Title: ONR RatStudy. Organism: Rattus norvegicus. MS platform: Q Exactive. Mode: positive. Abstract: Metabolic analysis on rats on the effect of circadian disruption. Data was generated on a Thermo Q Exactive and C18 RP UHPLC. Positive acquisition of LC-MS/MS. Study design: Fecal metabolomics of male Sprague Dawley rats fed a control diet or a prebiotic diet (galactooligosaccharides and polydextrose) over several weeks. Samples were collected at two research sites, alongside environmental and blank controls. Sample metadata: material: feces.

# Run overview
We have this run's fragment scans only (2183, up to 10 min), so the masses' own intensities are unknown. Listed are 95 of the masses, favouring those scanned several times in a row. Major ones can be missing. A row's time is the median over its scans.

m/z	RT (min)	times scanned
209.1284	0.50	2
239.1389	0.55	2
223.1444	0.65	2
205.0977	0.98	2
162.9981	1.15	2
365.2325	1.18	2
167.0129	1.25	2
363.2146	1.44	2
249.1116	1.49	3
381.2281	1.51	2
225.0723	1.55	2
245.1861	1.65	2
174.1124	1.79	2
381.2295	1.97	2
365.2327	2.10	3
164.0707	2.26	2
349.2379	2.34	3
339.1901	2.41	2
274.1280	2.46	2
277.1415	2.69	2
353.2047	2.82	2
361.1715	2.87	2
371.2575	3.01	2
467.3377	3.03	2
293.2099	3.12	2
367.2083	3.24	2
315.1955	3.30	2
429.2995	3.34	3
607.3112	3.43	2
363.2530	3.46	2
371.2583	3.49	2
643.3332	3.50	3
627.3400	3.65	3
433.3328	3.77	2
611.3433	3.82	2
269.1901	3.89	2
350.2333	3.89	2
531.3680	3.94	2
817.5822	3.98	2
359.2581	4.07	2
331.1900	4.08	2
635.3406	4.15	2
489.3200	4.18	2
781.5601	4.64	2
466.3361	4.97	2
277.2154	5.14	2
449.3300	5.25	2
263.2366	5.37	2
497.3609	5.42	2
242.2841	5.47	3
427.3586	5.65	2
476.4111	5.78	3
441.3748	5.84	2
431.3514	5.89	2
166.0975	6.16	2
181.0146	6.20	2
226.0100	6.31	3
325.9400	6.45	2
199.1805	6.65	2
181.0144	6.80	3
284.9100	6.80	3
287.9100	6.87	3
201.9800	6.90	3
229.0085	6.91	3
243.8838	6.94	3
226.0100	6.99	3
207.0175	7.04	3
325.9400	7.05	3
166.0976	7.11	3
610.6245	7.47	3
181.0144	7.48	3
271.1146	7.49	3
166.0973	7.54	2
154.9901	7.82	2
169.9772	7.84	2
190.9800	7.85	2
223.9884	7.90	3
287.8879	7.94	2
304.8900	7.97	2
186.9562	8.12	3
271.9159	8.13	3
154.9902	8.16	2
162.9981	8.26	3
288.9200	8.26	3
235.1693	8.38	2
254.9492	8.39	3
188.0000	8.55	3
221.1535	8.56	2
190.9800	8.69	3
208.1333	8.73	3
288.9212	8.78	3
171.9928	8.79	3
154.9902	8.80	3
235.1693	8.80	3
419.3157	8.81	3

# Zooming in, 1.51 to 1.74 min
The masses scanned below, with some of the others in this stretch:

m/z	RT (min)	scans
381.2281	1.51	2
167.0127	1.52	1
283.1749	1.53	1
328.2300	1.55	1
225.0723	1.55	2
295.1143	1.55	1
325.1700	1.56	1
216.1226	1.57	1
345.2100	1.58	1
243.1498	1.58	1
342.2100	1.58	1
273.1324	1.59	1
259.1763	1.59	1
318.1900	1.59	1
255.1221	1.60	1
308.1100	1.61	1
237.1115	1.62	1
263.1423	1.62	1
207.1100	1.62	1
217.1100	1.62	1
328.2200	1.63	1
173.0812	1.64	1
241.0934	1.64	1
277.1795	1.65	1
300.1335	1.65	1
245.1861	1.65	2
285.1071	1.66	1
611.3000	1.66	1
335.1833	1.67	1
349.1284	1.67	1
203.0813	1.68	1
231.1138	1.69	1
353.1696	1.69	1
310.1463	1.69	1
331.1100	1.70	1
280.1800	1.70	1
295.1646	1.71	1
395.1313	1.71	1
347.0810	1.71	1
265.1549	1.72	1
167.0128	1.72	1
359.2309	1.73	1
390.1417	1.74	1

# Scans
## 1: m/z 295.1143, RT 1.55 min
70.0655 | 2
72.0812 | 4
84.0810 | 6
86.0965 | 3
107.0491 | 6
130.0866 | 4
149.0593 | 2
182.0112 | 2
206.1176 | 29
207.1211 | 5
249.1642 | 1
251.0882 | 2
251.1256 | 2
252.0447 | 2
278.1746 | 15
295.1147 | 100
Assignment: Likely formula C11H14N6O4 ([M+H]+, ion C11H15N6O4+). This scan alone may not settle the call. (p = 0.79).
Fragment ions:
- 70.0655: C4H8N+
- 72.0812: C4H10N+
- 84.0810: C5H10N+
- 86.0965: C5H12N+
- 107.0491: C7H7O+
- 130.0866: C6H12NO2+
- 206.1176: C10H14N4O+•
- 251.0882: C9H11N6O3+
- 251.1256: C10H15N6O2+
- 295.1147: C11H15N6O4+ precursor
Structure candidates for C11H14N6O4 [M+H]+, most likely first:
- COC(=O)C(NC(=O)Nc1ncnc2nc[nH]c12)C(C)O (in silico): 15%
- none of these: 85%

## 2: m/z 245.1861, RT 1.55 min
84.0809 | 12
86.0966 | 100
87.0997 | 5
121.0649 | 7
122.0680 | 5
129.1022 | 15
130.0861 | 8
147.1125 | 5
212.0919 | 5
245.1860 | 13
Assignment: Formula C12H24N2O3, ion [M+H]+. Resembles Leucylleucine (CC(C)CC(N)C(=O)NC(CC(C)C)C(=O)O) but not peak for peak; possibly an isomer. The spectrum does not separate it from H-Leu-Ile-OH (CCC(C)C(NC(=O)C(N)CC(C)C)C(=O)O).
Fragment ions:
- 84.0809: C5H10N+
- 86.0966: C5H12N+
- 129.1022: C6H13N2O+
- 245.1860: C12H25N2O3+ precursor

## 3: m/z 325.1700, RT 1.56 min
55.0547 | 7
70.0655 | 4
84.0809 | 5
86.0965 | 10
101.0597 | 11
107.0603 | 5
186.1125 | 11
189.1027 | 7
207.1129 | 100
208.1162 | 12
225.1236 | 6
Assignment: Fragments with one fitting formula: 107.0603 C6H7N2+, 86.0965 C5H12N+, 84.0809 C5H10N+, 55.0547 C4H7+. No confident formula. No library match.

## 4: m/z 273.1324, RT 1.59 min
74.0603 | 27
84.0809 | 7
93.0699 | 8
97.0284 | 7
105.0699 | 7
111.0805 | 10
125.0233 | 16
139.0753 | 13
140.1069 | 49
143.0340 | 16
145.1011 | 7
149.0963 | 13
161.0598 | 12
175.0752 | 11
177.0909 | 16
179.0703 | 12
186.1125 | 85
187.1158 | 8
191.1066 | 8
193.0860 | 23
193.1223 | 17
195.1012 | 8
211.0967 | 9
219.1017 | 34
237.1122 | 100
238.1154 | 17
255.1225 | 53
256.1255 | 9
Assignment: Tentative composition C13H21O6+. This ion alone may not settle the call. (p = 0.57).
Fragment ions:
- 93.0699: C7H9+
- 97.0284: C5H5O2+
- 105.0699: C8H9+
- 111.0805: C7H11O+
- 125.0233: C6H5O3+
- 139.0753: C8H11O2+
- 143.0340: C6H7O4+
- 145.1011: C11H13+
- 149.0963: C10H13O+
- 161.0598: C10H9O2+
- 175.0752: C11H11O2+
- 177.0909: C11H13O2+
- 179.0703: C10H11O3+
- 191.1066: C12H15O2+
- 193.0860: C11H13O3+
- 193.1223: C12H17O2+
- 195.1012: C11H15O3+
- 211.0967: C11H15O4+
- 219.1017: C13H15O3+
- 237.1122: C13H17O4+
- 255.1225: C13H19O5+

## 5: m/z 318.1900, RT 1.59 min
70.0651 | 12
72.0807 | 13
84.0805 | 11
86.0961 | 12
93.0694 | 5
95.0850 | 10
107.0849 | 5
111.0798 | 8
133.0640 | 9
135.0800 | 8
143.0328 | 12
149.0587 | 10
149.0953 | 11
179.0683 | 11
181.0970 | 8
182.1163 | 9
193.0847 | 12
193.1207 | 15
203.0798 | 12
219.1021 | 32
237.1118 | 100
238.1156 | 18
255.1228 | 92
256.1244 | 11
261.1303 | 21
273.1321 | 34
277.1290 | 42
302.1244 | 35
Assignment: Tentative composition C15H28NO6+. This spectrum alone may not be enough to confirm it. (p = 0.66).
Fragment ions:
- 70.0651: C4H8N+
- 72.0807: C4H10N+
- 84.0805: C5H10N+
- 86.0961: C5H12N+
- 93.0694: C7H9+
- 95.0850: C7H11+
- 107.0849: C8H11+
- 111.0798: C7H11O+
- 133.0640: C9H9O+
- 135.0800: C9H11O+
- 149.0953: C10H13O+
- 219.1021: C13H15O3+
- 237.1118: C13H17O4+
- 255.1228: C13H19O5+
- 273.1321: C13H21O6+

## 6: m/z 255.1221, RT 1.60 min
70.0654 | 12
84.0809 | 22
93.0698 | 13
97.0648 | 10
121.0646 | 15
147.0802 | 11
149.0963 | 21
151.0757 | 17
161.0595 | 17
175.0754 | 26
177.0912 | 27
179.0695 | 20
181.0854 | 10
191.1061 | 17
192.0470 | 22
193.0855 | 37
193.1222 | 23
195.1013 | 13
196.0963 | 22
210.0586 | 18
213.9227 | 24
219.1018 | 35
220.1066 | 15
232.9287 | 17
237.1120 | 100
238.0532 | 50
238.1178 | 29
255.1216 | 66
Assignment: Neutral losses: H2O to 237.1120, 2 H2O to 219.1018, CH2O2 + H2O to 191.1061, C6H10O5 to 93.0698. Fragments with one fitting formula: 93.0698 C7H9+, 84.0809 C5H10N+, 70.0654 C4H8N+. Possible markers: 84.0809 (lysine or pipecolate immonium). No confident formula. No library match.

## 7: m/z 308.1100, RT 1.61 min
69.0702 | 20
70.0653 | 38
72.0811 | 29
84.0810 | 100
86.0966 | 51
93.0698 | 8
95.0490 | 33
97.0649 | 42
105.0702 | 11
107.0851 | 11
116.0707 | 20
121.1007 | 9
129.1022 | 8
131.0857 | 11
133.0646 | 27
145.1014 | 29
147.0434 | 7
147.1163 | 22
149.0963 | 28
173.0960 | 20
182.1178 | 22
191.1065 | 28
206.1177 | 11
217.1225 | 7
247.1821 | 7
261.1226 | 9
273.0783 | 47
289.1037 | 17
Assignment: Fragments with one fitting formula: 131.0857 C10H11+, 116.0707 C5H10NO2+, 107.0851 C8H11+, 105.0702 C8H9+, 93.0698 C7H9+, 86.0966 C5H12N+, 84.0810 C5H10N+, 72.0811 C4H10N+, 70.0653 C4H8N+, 69.0702 C5H9+. Possible markers: 86.0966 (leucine or isoleucine immonium), 84.0810 (lysine or pipecolate immonium), 70.0653 (proline immonium). Formula candidates: C16H16F2NO3+ 0.24. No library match.

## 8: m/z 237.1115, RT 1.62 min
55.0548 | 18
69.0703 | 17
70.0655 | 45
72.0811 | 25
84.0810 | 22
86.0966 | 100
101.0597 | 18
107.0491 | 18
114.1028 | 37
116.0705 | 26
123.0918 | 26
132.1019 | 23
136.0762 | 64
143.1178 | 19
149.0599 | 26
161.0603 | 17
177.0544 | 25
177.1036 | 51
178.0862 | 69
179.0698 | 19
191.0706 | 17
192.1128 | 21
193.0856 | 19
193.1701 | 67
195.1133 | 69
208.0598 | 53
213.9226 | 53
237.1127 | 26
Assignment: Neutral losses: C2H6O to 191.0706. Fragments with one fitting formula: 116.0705 C5H10NO2+, 86.0966 C5H12N+, 84.0810 C5H10N+, 72.0811 C4H10N+, 70.0655 C4H8N+, 69.0703 C5H9+, 55.0548 C4H7+. Possible markers: 86.0966 (leucine or isoleucine immonium), 84.0810 (lysine or pipecolate immonium), 70.0655 (proline immonium). No confident formula. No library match.

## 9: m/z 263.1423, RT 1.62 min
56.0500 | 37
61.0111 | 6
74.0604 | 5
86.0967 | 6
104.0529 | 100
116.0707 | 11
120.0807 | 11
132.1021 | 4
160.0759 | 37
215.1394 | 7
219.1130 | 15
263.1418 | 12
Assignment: Likely formula C11H22N2O3S ([M+H]+, ion C11H23N2O3S+). (p = 0.94).
Fragment ions:
- 56.0500: C3H6N+
- 61.0111: C2H5S+
- 74.0604: C3H8NO+
- 86.0967: C5H12N+
- 104.0529: C4H10NS+
- 116.0707: C5H10NO2+
- 120.0807: C8H10N+
- 132.1021: C6H14NO2+
- 215.1394: C10H19N2O3+
- 263.1418: C11H23N2O3S+ precursor

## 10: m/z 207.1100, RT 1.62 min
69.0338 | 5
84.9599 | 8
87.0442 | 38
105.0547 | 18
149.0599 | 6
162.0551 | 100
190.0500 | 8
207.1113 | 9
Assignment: Composition C9H16N2NaO2+; not identified further. This ion alone may not settle the call. Some main peaks are unassigned, so the spectrum may be mixed.

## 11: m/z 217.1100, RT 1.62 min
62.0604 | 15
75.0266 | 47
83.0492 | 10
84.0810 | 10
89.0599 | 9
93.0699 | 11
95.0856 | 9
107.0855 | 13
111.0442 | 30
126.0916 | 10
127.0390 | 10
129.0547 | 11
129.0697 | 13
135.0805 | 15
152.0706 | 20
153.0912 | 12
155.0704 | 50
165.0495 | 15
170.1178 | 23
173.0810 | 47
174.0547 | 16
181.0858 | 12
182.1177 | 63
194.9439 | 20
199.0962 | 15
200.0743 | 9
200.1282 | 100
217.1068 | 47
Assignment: Fragments with one fitting formula: 107.0855 C8H11+, 95.0856 C7H11+, 93.0699 C7H9+, 84.0810 C5H10N+, 62.0604 C2H8NO+. No confident formula. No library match.

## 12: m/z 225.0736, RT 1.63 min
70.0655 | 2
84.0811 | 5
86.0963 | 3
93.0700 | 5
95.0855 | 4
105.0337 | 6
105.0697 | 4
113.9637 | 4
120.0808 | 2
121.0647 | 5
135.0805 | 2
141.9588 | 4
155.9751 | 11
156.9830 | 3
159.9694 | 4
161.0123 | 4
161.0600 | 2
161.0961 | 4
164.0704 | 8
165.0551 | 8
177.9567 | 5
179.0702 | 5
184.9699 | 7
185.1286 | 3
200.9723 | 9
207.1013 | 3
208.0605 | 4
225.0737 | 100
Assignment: Fragments with one fitting formula: 120.0808 C8H10N+, 105.0697 C8H9+, 95.0855 C7H11+, 93.0700 C7H9+, 70.0655 C4H8N+. Possible markers: 120.0808 (phenylalanine immonium), 70.0655 (proline immonium). No confident formula. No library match.

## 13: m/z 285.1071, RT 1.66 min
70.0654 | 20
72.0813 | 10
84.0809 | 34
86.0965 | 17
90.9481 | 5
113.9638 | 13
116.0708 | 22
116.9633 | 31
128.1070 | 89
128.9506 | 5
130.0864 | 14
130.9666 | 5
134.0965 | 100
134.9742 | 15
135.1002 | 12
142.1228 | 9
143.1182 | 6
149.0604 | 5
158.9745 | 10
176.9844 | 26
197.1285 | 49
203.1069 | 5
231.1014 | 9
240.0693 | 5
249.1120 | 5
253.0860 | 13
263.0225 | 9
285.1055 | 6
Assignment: Fragments with one fitting formula: 143.1182 C7H15N2O+, 134.0965 C9H12N+, 116.0708 C5H10NO2+, 86.0965 C5H12N+, 84.0809 C5H10N+, 72.0813 C4H10N+, 70.0654 C4H8N+. Possible markers: 86.0965 (leucine or isoleucine immonium), 84.0809 (lysine or pipecolate immonium), 70.0654 (proline immonium). Formula candidates: C12H17N2O6+ 0.38. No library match.

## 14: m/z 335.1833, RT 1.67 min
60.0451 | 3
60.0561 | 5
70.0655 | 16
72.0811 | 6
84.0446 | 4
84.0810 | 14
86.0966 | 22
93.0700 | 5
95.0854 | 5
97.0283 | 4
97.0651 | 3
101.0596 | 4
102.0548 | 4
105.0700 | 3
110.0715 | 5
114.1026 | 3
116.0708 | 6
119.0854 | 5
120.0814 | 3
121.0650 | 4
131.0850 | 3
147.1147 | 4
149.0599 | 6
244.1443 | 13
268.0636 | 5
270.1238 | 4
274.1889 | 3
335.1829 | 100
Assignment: Fragments with one fitting formula: 131.0850 C10H11+, 120.0814 C8H10N+, 119.0854 C9H11+, 116.0708 C5H10NO2+, 105.0700 C8H9+, 102.0548 C4H8NO2+, 97.0651 C6H9O+, 95.0854 C7H11+, 93.0700 C7H9+, 86.0966 C5H12N+, 84.0810 C5H10N+, 84.0446 C4H6NO+, 72.0811 C4H10N+, 70.0655 C4H8N+, 60.0451 C2H6NO+. Possible markers: 120.0814 (phenylalanine immonium), 86.0966 (leucine or isoleucine immonium), 84.0810 (lysine or pipecolate immonium). No confident formula. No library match.

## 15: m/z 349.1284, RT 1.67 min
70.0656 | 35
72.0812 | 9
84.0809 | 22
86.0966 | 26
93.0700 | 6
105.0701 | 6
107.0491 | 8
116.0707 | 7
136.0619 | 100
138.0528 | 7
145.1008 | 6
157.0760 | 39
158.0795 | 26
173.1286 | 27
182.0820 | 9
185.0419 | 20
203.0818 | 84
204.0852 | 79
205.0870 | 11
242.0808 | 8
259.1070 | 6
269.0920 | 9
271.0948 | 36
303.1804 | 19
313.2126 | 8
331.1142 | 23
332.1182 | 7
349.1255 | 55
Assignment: Fragments with one fitting formula: 157.0760 C10H9N2+, 145.1008 C11H13+, 116.0707 C5H10NO2+, 105.0701 C8H9+, 93.0700 C7H9+, 86.0966 C5H12N+, 84.0809 C5H10N+, 72.0812 C4H10N+, 70.0656 C4H8N+. Possible markers: 86.0966 (leucine or isoleucine immonium), 84.0809 (lysine or pipecolate immonium), 70.0656 (proline immonium). No confident formula. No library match.

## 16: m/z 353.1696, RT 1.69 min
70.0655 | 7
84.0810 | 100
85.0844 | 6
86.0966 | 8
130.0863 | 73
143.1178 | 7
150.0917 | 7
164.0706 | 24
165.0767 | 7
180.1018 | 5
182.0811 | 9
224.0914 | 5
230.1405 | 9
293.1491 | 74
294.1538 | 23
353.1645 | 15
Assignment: Neutral losses: C2H4O2 to 293.1491. Fragments with one fitting formula: 150.0917 C9H12NO+, 86.0966 C5H12N+, 84.0810 C5H10N+, 70.0655 C4H8N+. Possible markers: 84.0810 (lysine or pipecolate immonium). Formula candidates: C17H25N2O6+ 0.39. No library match.

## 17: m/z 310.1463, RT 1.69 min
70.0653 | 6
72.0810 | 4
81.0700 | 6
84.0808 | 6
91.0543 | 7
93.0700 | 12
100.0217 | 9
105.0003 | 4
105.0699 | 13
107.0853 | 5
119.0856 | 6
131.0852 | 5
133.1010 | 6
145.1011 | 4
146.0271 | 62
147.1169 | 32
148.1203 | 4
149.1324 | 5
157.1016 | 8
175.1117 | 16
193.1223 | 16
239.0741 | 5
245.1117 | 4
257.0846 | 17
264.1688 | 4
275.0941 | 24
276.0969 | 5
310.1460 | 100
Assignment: Fragments with one fitting formula: 157.1016 C12H13+, 149.1324 C11H17+, 147.1169 C11H15+, 145.1011 C11H13+, 131.0852 C10H11+, 119.0856 C9H11+, 107.0853 C8H11+, 105.0699 C8H9+, 93.0700 C7H9+, 91.0543 C7H7+, 84.0808 C5H10N+, 81.0700 C6H9+, 72.0810 C4H10N+, 70.0653 C4H8N+. No confident formula. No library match.

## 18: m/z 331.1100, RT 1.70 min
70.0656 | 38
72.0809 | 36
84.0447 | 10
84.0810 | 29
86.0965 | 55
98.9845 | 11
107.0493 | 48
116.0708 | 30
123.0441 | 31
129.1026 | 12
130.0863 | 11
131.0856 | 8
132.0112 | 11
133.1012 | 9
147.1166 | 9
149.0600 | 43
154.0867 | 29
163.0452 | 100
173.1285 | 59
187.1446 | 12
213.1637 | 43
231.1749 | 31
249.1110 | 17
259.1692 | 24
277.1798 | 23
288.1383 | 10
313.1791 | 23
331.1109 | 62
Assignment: Fragments with one fitting formula: 154.0867 C8H12NO2+, 147.1166 C11H15+, 131.0856 C10H11+, 129.1026 C6H13N2O+, 116.0708 C5H10NO2+, 86.0965 C5H12N+, 84.0810 C5H10N+, 84.0447 C4H6NO+, 72.0809 C4H10N+, 70.0656 C4H8N+. Possible markers: 86.0965 (leucine or isoleucine immonium), 84.0810 (lysine or pipecolate immonium), 70.0656 (proline immonium). No confident formula. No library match.

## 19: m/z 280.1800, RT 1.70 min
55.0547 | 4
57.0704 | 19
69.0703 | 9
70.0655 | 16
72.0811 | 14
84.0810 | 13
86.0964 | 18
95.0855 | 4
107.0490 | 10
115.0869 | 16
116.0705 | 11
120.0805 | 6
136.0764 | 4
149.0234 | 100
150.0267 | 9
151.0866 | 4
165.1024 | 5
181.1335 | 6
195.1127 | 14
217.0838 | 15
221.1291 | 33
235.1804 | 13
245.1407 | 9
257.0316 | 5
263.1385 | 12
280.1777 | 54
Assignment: Fragments with one fitting formula: 120.0805 C8H10N+, 116.0705 C5H10NO2+, 115.0869 C5H11N2O+, 86.0964 C5H12N+, 84.0810 C5H10N+, 72.0811 C4H10N+, 70.0655 C4H8N+, 69.0703 C5H9+, 57.0704 C4H9+. Possible markers: 86.0964 (leucine or isoleucine immonium), 70.0655 (proline immonium). No confident formula. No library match.

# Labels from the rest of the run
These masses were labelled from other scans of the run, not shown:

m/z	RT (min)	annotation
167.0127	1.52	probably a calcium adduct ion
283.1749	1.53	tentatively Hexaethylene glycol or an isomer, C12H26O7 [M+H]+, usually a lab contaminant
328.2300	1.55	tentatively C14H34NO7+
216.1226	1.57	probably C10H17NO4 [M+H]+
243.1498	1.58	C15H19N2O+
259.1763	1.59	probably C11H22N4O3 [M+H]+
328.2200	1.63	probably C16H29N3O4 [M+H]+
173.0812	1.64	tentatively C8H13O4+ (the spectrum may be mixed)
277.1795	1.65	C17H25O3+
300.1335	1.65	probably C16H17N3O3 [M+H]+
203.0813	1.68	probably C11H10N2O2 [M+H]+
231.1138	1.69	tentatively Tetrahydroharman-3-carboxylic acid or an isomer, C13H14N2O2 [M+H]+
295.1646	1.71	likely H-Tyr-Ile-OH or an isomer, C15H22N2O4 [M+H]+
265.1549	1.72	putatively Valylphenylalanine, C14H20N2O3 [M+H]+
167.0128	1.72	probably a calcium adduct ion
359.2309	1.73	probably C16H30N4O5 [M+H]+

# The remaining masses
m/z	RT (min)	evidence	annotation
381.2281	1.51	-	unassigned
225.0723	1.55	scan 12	unassigned
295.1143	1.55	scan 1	probably C11H14N6O4 [M+H]+
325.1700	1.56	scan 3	unassigned
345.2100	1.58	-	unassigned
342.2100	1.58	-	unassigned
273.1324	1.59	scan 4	tentatively C13H21O6+
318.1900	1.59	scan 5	tentatively C15H28NO6+
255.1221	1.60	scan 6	unassigned
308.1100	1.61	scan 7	unassigned
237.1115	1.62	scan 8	unassigned
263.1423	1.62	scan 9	probably C11H22N2O3S [M+H]+
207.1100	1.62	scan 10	probably C9H16N2NaO2+ (the spectrum may be mixed)
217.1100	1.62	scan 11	unassigned
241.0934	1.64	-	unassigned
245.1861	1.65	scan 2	tentatively Leucylleucine or an isomer, C12H24N2O3 [M+H]+
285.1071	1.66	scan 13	unassigned
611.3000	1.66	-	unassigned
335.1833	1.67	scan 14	unassigned
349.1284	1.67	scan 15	unassigned
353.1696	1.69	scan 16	unassigned
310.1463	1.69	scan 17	unassigned
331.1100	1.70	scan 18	unassigned
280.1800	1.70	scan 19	unassigned
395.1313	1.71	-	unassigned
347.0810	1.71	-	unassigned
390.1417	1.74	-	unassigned